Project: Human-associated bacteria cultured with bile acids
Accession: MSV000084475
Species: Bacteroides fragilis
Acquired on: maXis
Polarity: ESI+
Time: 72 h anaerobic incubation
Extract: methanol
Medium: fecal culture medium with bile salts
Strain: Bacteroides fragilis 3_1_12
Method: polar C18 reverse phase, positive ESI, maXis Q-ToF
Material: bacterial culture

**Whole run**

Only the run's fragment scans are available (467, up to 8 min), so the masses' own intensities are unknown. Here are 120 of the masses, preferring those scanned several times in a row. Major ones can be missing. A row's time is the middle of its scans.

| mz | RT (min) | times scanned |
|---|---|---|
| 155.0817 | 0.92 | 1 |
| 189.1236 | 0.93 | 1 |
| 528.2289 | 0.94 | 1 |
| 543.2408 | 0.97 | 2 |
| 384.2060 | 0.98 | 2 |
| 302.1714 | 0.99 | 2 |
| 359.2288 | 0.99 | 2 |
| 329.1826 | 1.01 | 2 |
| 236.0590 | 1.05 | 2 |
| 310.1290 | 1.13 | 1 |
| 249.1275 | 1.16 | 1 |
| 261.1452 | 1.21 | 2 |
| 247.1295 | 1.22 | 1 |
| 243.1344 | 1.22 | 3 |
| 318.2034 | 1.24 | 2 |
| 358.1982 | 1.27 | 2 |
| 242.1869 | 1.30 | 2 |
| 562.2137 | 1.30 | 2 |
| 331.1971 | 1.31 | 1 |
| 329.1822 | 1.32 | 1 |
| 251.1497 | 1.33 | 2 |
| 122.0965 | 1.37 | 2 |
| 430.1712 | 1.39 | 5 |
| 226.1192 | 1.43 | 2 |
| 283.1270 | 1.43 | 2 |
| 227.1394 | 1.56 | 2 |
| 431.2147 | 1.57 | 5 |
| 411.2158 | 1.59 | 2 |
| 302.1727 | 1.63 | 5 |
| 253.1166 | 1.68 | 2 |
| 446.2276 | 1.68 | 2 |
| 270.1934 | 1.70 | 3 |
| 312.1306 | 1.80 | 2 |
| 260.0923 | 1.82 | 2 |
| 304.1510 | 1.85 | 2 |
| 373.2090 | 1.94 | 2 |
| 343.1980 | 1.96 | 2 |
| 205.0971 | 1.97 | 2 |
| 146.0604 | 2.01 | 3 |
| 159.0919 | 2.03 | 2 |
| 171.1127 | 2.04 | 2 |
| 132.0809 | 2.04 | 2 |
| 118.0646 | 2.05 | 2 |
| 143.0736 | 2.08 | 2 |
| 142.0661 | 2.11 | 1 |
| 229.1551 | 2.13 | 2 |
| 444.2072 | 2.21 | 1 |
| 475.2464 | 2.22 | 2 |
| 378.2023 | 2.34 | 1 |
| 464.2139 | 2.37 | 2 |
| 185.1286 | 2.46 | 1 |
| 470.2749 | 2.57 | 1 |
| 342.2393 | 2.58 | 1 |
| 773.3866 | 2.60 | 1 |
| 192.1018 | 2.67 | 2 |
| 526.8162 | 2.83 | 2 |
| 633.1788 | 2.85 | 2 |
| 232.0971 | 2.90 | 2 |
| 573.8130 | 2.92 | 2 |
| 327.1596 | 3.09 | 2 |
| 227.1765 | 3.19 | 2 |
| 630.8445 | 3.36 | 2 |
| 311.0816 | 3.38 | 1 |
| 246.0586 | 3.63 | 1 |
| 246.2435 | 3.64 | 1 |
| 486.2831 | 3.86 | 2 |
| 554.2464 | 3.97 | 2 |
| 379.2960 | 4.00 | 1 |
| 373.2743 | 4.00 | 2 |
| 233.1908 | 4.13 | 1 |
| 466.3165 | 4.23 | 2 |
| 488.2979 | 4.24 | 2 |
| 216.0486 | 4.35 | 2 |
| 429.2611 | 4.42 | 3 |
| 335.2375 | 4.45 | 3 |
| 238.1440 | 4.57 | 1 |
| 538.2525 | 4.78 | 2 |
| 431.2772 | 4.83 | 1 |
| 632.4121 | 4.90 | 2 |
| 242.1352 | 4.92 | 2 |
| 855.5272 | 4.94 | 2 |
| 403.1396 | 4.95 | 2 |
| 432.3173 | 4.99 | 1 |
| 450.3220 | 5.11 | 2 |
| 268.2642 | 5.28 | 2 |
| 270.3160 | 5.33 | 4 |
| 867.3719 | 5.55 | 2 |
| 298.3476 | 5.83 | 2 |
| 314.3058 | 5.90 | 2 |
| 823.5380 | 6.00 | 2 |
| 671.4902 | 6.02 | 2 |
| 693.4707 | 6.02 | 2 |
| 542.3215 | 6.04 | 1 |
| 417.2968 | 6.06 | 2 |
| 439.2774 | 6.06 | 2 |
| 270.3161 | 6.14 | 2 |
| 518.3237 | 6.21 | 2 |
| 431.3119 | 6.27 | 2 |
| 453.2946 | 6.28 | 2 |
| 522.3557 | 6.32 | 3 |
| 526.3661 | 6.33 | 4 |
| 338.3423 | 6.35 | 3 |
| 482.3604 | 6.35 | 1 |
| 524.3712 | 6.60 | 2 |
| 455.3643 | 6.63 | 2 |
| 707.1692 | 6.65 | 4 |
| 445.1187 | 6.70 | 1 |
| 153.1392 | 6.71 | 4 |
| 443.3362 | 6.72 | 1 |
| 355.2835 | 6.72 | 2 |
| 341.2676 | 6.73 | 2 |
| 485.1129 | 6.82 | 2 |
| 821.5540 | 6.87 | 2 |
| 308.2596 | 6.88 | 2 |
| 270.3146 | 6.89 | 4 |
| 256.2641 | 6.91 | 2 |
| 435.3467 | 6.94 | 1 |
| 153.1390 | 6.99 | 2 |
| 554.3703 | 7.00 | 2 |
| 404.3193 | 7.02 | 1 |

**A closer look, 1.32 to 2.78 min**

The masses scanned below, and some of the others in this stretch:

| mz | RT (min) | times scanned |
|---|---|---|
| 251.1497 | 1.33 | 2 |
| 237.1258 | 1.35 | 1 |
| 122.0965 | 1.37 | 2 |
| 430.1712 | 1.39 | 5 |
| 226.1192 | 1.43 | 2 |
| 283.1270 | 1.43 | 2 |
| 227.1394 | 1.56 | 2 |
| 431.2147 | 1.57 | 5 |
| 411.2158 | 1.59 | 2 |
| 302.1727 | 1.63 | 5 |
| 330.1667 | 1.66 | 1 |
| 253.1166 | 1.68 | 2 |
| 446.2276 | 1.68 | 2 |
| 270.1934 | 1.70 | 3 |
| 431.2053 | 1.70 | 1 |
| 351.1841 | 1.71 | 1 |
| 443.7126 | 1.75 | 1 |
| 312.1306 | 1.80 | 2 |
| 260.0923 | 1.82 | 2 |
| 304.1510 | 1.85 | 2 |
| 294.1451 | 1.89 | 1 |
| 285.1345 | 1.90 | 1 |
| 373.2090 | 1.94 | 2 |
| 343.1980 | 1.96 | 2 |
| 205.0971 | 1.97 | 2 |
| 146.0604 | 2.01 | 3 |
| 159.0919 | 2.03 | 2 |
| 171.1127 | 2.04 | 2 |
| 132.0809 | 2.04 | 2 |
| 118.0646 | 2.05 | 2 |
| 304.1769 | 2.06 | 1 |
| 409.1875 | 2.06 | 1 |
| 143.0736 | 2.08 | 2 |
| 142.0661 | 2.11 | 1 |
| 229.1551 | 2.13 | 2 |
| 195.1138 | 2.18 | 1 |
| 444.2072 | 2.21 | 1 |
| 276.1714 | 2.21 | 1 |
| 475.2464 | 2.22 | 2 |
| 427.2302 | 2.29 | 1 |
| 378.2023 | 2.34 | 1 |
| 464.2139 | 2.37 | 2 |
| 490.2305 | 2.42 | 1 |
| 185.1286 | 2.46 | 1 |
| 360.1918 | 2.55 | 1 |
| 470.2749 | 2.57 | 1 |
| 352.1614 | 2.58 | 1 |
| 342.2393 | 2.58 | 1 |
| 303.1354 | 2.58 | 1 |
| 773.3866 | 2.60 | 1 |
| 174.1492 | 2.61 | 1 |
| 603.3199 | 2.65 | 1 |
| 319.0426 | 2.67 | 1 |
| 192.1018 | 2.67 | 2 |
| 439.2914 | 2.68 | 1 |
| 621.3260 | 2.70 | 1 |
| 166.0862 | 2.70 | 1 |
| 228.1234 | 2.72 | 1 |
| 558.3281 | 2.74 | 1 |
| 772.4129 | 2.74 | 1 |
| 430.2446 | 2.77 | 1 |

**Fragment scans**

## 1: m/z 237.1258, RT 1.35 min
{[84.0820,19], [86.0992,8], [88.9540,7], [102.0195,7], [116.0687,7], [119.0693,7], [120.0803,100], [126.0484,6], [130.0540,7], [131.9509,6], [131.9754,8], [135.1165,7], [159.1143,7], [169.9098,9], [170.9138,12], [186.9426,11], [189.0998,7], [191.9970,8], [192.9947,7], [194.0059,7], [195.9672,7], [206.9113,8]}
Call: By mass alone: 135.1165 C10H15+, 102.0195 C3H4NO3+.

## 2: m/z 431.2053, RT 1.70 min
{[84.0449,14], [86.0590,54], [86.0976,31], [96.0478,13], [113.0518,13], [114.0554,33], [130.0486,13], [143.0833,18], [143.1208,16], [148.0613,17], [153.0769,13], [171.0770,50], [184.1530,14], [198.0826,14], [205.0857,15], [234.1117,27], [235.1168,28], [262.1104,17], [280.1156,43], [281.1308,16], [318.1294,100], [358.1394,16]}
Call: By mass alone: 114.0554 C5H8NO2+, 84.0449 C4H6NO+.

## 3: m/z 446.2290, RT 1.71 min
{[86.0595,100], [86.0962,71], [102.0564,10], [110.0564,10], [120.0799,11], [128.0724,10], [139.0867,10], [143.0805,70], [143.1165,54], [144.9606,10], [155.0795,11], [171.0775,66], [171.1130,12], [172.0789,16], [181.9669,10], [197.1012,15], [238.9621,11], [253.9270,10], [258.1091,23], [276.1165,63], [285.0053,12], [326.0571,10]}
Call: Best ion formula, uncertain: C23H32N3O6+. Estimated probability 0.55.
Assigned peaks:
- m/z 258.1091 C10H16N3O5+ loss of C13H16O
- m/z 197.1012 C7H17O6+
- m/z 171.1130 C8H15N2O2+
- m/z 171.0775 C7H11N2O3+
- m/z 139.0867 C7H11N2O+
- m/z 120.0799 C8H10N+
- m/z 86.0962 C5H12N+
- m/z 86.0595 C4H8NO+

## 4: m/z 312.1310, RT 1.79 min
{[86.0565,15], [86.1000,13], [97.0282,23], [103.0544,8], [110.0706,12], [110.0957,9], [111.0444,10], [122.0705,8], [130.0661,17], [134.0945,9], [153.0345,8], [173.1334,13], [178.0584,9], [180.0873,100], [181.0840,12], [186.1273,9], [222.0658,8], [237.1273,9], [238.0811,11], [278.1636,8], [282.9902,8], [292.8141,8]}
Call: Best ion formula, uncertain: C12H18N5O5+. A better scan would help confirm this. Estimated probability 0.73.
Possible structures for C12H17N5O5 [M+H]+ (probability):
- N2,N2-Dimethylguanosine, CN(C)c1nc2c(ncn2C2OC(CO)C(O)C2O)c(=O)[nH]1 (0.35)
- not listed (0.65)
Assigned peaks:
- m/z 238.0811 C10H12N3O4+ loss of C2H6N2O
- m/z 181.0840 C8H11N3O2+•
- m/z 130.0661 C9H8N+ loss of C3H10N4O5
- m/z 122.0705 C6H8N3+ loss of C6H10N2O5
- m/z 111.0444 C6H7O2+
- m/z 110.0957 C7H12N+
- m/z 110.0706 C5H8N3+
- m/z 103.0544 C8H7+
- m/z 97.0282 C5H5O2+

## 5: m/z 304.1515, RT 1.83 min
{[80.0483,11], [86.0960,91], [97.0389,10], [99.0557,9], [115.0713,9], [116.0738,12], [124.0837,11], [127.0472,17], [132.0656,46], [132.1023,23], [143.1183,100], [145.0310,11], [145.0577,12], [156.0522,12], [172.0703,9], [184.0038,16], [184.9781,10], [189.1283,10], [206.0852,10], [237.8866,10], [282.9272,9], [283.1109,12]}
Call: Ion formula C12H22N3O6+; adduct and structure open. A better scan would help confirm this. Estimated probability 0.97.
Possible structures for C12H21N3O6 [M+H]+ (probability):
- Asp-Gly-Leu, CC(C)CC(NC(=O)CNC(=O)C(N)CC(=O)O)C(=O)O (0.19)
- Asp-Gly-Ile, CCC(C)C(NC(=O)CNC(=O)C(N)CC(=O)O)C(=O)O (0.05)
- Gly-Asp-Ile, CCC(C)C(NC(=O)C(CC(=O)O)NC(=O)CN)C(=O)O (0.04)
- Leu-Gly-Asp, CC(C)CC(N)C(=O)NCC(=O)NC(CC(=O)O)C(=O)O (0.04)
- not listed (0.68)
Assigned peaks:
- m/z 156.0522 C6H8N2O3+•
- m/z 143.1183 C7H15N2O+ loss of C5H7NO5
- m/z 132.1023 C6H14NO2+ loss of C6H8N2O4
- m/z 132.0656 C5H10NO3+ loss of C7H12N2O3
- m/z 99.0557 C4H7N2O+
- m/z 97.0389 C4H5N2O+
- m/z 86.0960 C5H12N+

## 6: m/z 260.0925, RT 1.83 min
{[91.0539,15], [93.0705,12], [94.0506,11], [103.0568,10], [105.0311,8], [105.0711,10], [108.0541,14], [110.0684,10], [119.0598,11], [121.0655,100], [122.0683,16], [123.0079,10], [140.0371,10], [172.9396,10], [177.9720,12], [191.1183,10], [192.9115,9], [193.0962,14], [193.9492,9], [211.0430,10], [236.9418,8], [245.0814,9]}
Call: C14H14NO4+; most likely C14H13NO4 as [M+H]+. No structure assigned. Estimated probability 0.78.
Assigned peaks:
- m/z 121.0655 C8H9O+ loss of C6H5NO3
- m/z 94.0506 C2H8NO3+ loss of C12H6O
- m/z 93.0705 C7H9+ loss of C7H5NO4
- m/z 91.0539 C7H7+ loss of C7H7NO4

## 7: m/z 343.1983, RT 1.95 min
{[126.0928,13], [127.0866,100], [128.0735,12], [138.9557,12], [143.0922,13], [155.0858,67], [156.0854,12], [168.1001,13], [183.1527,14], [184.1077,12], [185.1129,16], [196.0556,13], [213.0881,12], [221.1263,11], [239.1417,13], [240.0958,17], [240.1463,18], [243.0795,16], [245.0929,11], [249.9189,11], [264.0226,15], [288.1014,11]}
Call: Best ion formula, uncertain: C15H27N4O5+. Estimated probability 0.53.
Assigned peaks:
- m/z 240.1463 C12H20N2O3+•
- m/z 213.0881 C9H13N2O4+ loss of C6H14N2O
- m/z 184.1077 C8H14N3O2+ loss of C7H13NO3
- m/z 168.1001 C7H12N4O+•
- m/z 155.0858 C12H11+
- m/z 143.0922 C5H11N4O+
- m/z 127.0866 C6H11N2O+

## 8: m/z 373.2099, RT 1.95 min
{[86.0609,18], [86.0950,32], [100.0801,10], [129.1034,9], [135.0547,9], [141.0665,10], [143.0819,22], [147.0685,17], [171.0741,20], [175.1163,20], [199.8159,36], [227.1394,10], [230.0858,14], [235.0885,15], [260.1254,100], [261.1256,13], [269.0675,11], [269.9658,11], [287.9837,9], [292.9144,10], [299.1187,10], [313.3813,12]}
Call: Best ion formula, uncertain: C16H29N4O6+. A better scan would help confirm this.

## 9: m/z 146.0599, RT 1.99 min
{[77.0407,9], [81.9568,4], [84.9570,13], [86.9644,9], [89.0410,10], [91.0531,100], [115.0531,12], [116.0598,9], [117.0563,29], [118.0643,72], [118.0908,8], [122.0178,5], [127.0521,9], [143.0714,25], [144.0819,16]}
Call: Ion formula C9H8NO+; adduct and structure open. A better scan would help confirm this.

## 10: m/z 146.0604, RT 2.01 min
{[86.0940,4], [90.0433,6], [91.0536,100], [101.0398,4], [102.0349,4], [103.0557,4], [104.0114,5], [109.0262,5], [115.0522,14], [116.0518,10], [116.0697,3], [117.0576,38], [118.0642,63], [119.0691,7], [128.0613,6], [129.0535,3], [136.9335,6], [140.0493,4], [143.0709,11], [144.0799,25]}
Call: Ion formula C9H8NO+; adduct and structure open. Estimated probability 0.98. Likely class: Indoles and derivatives. A better scan would help confirm this.
Assigned peaks:
- m/z 118.0642 C8H8N+ loss of CO
- m/z 117.0576 C8H7N+•
- m/z 91.0536 C7H7+ loss of C2HNO

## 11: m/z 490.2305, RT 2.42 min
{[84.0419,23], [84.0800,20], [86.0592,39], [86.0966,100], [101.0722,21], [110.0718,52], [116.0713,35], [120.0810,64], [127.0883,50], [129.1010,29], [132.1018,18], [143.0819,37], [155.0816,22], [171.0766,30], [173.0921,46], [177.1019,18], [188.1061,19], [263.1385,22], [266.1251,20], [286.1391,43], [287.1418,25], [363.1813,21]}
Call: [M+H]+ of C23H31N5O7; a weak lead is Gly-Phe-Hyp-Gly-Pro, NCC(=O)NC(Cc1ccccc1)C(=O)N1CC(O)CC1C(=O)NCC(=O)N1CCCC1C(=O)O or something close to it. A better scan would help confirm this. Estimated probability 0.65.
Assigned peaks:
- m/z 286.1391 C12H20N3O5+
- m/z 263.1385 C14H19N2O3+
- m/z 177.1019 C10H13N2O+
- m/z 173.0921 C7H13N2O3+
- m/z 171.0766 C7H11N2O3+
- m/z 155.0816 C7H11N2O2+
- m/z 143.0819 C6H11N2O2+
- m/z 132.1018 C6H14NO2+
- m/z 120.0810 C8H10N+
- m/z 116.0713 C5H10NO2+
- m/z 110.0718 C5H8N3+
- m/z 86.0966 C5H12N+
- m/z 86.0592 C4H8NO+
- m/z 84.0800 C5H10N+

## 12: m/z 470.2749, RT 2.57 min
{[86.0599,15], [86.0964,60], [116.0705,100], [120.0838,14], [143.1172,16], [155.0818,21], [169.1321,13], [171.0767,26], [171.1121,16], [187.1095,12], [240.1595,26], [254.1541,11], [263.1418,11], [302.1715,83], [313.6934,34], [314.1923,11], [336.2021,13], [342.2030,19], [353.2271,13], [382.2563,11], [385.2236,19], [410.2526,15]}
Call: Best ion formula, uncertain: C24H40NO8+. A better scan would help confirm this. Estimated probability 0.87.
Assigned peaks:
- m/z 410.2526 C22H36NO6+ loss of C2H4O2
- m/z 385.2236 C20H33O7+ loss of C4H7NO
- m/z 342.2030 C18H30O6+•
- m/z 336.2021 C15H30NO7+ loss of C9H10O
- m/z 254.1541 C17H20NO+
- m/z 240.1595 C13H22NO3+
- m/z 116.0705 C5H10NO2+
- m/z 86.0964 C5H12N+
- m/z 86.0599 C4H8NO+

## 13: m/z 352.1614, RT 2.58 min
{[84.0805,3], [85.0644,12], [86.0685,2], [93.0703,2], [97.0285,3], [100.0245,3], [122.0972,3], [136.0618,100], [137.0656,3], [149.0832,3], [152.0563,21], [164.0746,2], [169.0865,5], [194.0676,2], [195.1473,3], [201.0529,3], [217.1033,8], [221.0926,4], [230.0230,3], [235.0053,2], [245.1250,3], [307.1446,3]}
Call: Best ion formula, uncertain: C15H22N5O5+. Estimated probability 0.55.
Possible structures for C15H21N5O5 [M+H]+ (probability):
- CCCCC(=O)OC1C(O)C(CO)OC1n1cnc2c(N)ncnc21 (0.14)
- CCCCC(=O)OCC1OC(n2cnc3c(N)ncnc32)C(O)C1O (0.09)
- CC(C)CC(=O)OCC1OC(n2cnc3c(N)ncnc32)C(O)C1O (0.06)
- not listed (0.71)
Assigned peaks:
- m/z 221.0926 C11H13N2O3+ loss of C4H9N3O2
- m/z 169.0865 C9H13O3+ loss of C6H9N5O2
- m/z 136.0618 C5H6N5+
- m/z 85.0644 C5H9O+

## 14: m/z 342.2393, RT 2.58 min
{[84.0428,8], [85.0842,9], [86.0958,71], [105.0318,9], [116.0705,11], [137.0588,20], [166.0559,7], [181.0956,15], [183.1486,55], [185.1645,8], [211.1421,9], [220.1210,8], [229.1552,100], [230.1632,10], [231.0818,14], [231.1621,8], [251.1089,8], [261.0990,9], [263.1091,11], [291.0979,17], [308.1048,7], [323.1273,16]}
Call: [M+H]+ of C17H31N3O4; a weak lead is diprotin A, CCC(C)C(N)C(=O)N1CCCC1C(=O)NC(C(=O)O)C(C)CC or something close to it. Estimated probability 0.58. Likely class: Carboxylic acids and derivatives.
Possible structures for C17H31N3O4 [M+H]+ (probability):
- diprotin A, CCC(C)C(N)C(=O)N1CCCC1C(=O)NC(C(=O)O)C(C)CC (0.34)
- Leu-Pro-Ile, CCC(C)C(NC(=O)C1CCCN1C(=O)C(N)CC(C)C)C(=O)O (0.08)
- Ile-Pro-Leu, CCC(C)C(N)C(=O)N1CCCC1C(=O)NC(CC(C)C)C(=O)O (0.07)
- Ile-Leu-Pro, CCC(C)C(N)C(=O)NC(CC(C)C)C(=O)N1CCCC1C(=O)O (0.05)
- Ile-Ile-Pro, CCC(C)C(N)C(=O)NC(C(=O)N1CCCC1C(=O)O)C(C)CC (0.05)
- not listed (0.41)
Assigned peaks:
- m/z 229.1552 C11H21N2O3+ loss of C6H11NO
- m/z 185.1645 C10H21N2O+ loss of C7H11NO3
- m/z 183.1486 C10H19N2O+ loss of C7H13NO3
- m/z 116.0705 C5H10NO2+
- m/z 86.0958 C5H12N+

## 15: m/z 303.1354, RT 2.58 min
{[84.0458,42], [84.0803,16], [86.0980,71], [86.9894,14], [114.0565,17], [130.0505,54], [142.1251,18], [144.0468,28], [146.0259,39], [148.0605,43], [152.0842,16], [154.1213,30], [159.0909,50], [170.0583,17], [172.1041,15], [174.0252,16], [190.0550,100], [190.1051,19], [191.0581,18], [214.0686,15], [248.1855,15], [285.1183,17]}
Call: Best ion formula, uncertain: C13H23N2O4S+. A better scan would help confirm this.

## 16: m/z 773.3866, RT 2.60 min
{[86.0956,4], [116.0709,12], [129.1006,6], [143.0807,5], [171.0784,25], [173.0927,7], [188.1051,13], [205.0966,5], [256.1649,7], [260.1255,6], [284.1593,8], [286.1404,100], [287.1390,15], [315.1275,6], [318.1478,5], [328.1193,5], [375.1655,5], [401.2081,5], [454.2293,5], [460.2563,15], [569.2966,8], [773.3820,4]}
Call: C36H53N8O11+; most likely C36H52N8O11 as [M+H]+. No structure assigned. A better scan would help confirm this. Estimated probability 0.70.
Assigned peaks:
- m/z 773.3820 C36H53N8O11+ precursor
- m/z 287.1390 C16H19N2O3+
- m/z 256.1649 C12H22N3O3+
- m/z 205.0966 C11H13N2O2+
- m/z 173.0927 C7H13N2O3+
- m/z 171.0784 C10H9N3+•
- m/z 143.0807 C6H11N2O2+
- m/z 116.0709 C5H10NO2+
- m/z 86.0956 C5H12N+

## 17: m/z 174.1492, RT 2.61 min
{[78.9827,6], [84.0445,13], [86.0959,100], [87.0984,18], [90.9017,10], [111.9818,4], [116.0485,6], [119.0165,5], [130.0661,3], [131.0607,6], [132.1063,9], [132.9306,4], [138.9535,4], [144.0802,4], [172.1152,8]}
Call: C9H20NO2+; most likely C9H19NO2 as [M+H]+. No structure assigned. Estimated probability 0.92. Likely class: Carboxylic acids and derivatives. A better scan would help confirm this.
Assigned peaks:
- m/z 86.0959 C5H12N+ loss of C4H8O2
- m/z 84.0445 C4H6NO+

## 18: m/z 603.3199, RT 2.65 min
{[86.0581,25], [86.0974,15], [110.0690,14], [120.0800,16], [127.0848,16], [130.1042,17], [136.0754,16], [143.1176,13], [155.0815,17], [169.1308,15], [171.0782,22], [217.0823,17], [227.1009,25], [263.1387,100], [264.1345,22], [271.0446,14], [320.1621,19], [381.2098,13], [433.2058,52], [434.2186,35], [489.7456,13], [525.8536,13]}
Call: By mass alone: 120.0800 C8H10N+, 86.0974 C5H12N+.

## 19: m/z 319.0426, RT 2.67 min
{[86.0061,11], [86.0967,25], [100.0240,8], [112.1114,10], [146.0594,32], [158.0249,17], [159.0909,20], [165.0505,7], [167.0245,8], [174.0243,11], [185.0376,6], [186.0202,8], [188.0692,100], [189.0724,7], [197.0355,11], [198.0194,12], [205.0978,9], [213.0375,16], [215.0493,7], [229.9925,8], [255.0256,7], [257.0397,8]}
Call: Best ion formula, uncertain: C11H15N2O5S2+. A better scan would help confirm this.

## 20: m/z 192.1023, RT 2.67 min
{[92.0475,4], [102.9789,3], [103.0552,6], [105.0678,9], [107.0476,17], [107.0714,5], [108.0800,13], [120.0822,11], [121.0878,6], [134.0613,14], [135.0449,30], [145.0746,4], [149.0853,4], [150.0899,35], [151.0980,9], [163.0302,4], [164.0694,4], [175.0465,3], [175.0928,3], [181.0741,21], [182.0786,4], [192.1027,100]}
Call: Ion formula C11H14NO2+; adduct and structure open.

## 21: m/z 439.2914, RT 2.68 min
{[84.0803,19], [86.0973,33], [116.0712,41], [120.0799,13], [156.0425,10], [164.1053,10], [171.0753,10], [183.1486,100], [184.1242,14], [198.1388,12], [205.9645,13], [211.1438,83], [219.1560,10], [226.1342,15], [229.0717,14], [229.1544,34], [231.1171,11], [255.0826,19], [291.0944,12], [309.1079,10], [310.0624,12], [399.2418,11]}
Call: Best ion formula, uncertain: C22H39N4O5+. Estimated probability 0.58.
Assigned peaks:
- m/z 231.1171 C18H15+
- m/z 229.1544 C11H21N2O3+
- m/z 229.0717 C11H9N4O2+
- m/z 226.1342 C14H16N3+
- m/z 211.1438 C11H19N2O2+
- m/z 184.1242 C14H16+•
- m/z 183.1486 C10H19N2O+
- m/z 120.0799 C8H10N+
- m/z 116.0712 C5H10NO2+
- m/z 86.0973 C5H12N+
- m/z 84.0803 C5H10N+

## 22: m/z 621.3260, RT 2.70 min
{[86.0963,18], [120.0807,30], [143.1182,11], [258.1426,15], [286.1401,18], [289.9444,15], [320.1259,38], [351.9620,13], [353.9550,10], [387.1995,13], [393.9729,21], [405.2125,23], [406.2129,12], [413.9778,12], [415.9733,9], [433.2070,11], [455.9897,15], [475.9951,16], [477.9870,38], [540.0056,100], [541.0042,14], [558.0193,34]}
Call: C29H45N6O9+; most likely C29H44N6O9 as [M+H]+. No structure assigned. Some main peaks are unassigned, so the spectrum may be mixed.

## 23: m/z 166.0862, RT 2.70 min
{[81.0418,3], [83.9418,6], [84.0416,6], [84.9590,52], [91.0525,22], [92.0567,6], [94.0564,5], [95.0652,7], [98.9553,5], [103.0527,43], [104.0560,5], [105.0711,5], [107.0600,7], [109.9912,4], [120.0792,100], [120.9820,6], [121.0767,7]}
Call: Ion formula C9H12NO2+; adduct and structure open. A better scan would help confirm this. Some main peaks are unassigned, so the spectrum may be mixed.

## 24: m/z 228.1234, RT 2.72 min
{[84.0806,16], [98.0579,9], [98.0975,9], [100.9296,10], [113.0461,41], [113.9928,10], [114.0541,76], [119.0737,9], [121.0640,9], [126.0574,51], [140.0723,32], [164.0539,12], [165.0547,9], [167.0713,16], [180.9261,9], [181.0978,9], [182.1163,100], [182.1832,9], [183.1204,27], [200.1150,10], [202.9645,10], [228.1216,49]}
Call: Best ion formula, uncertain: C11H18NO4+.

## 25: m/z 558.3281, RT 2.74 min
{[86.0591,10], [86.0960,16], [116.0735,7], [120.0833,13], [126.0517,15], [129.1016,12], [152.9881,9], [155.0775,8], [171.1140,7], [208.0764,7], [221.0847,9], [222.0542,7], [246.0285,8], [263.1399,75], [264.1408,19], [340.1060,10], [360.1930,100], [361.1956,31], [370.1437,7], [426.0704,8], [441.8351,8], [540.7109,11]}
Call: Best ion formula, uncertain: C29H44N5O6+. Estimated probability 0.79.
Assigned peaks:
- m/z 360.1930 C19H26N3O4+ loss of C10H18N2O2
- m/z 263.1399 C14H19N2O3+
- m/z 222.0542 C14H8NO2+
- m/z 208.0764 C14H10NO+
- m/z 129.1016 C6H13N2O+
- m/z 86.0960 C5H12N+

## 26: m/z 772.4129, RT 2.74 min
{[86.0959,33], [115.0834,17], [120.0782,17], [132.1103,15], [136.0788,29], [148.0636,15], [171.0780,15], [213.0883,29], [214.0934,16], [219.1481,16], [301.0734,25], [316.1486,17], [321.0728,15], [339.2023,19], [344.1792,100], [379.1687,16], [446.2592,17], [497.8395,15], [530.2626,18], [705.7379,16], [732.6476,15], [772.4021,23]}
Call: By mass alone: 86.0959 C5H12N+.

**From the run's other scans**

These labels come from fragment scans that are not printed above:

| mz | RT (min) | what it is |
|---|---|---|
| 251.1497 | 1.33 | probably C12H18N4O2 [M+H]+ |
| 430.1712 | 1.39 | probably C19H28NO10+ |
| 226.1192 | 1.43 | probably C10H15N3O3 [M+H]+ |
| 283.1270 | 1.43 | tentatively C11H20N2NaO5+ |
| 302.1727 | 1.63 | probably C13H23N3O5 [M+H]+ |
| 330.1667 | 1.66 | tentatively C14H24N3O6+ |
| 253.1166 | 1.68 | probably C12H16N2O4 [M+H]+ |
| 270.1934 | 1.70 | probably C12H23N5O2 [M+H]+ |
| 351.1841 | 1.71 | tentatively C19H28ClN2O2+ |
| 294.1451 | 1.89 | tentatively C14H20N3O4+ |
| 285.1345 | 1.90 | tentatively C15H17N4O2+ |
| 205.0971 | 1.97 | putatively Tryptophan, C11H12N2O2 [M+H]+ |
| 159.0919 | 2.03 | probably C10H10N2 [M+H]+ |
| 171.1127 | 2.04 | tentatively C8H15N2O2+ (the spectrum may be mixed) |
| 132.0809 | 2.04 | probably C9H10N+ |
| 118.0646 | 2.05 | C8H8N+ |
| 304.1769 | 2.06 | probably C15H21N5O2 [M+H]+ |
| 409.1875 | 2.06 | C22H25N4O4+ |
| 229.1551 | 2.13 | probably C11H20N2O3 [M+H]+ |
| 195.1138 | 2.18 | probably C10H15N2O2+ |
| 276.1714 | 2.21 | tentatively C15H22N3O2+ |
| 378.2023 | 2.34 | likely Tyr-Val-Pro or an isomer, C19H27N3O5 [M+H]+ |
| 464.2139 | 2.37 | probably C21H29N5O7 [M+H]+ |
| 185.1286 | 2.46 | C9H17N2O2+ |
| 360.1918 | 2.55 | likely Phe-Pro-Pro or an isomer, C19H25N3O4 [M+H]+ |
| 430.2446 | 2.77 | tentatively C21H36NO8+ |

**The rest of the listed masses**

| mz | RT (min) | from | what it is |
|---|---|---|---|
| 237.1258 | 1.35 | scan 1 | no label |
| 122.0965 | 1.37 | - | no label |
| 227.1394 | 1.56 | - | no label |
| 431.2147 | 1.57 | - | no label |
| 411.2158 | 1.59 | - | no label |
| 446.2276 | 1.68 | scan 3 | tentatively C23H32N3O6+ |
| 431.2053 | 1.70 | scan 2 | no label |
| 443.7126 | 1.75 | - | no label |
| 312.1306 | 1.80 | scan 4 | tentatively C12H18N5O5+ |
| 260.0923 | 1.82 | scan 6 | probably C14H13NO4 [M+H]+ |
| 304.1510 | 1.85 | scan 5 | probably C12H22N3O6+ |
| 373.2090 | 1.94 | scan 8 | tentatively C16H29N4O6+ |
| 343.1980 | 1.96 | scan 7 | tentatively C15H27N4O5+ |
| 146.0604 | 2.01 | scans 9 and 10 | probably C9H8NO+ |
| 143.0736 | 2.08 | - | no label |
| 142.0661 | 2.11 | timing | probably [M+H-NH3]+ of the molecule that gives 159.0919 (C10H10N2) |
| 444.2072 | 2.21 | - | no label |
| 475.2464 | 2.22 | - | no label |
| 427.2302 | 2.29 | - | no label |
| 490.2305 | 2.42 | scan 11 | tentatively Gly-Phe-Hyp-Gly-Pro or an isomer, C23H31N5O7 [M+H]+ |
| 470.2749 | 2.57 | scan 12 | tentatively C24H40NO8+ |
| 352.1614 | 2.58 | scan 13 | tentatively C15H22N5O5+ |
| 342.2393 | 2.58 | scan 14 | tentatively diprotin A or an isomer, C17H31N3O4 [M+H]+ |
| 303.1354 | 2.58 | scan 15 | tentatively C13H23N2O4S+ |
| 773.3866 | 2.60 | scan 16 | probably C36H52N8O11 [M+H]+ |
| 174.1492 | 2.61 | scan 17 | probably C9H19NO2 [M+H]+ |
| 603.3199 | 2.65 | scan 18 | no label |
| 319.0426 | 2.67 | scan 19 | tentatively C11H15N2O5S2+ |
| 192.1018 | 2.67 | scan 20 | probably C11H14NO2+ |
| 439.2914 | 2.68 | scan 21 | tentatively C22H39N4O5+ |
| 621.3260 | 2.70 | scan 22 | probably C29H44N6O9 [M+H]+ (the spectrum may be mixed) |
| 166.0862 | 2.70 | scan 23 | probably C9H12NO2+ (the spectrum may be mixed) |
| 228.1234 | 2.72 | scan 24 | tentatively C11H18NO4+ |
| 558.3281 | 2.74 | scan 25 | tentatively C29H44N5O6+ |
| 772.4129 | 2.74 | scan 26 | no label |

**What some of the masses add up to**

- At 2.03 min, 2 masses probably come from one molecule, C10H10N2: 159.0919 [M+H]+ and 142.0661 [M+H-NH3]+.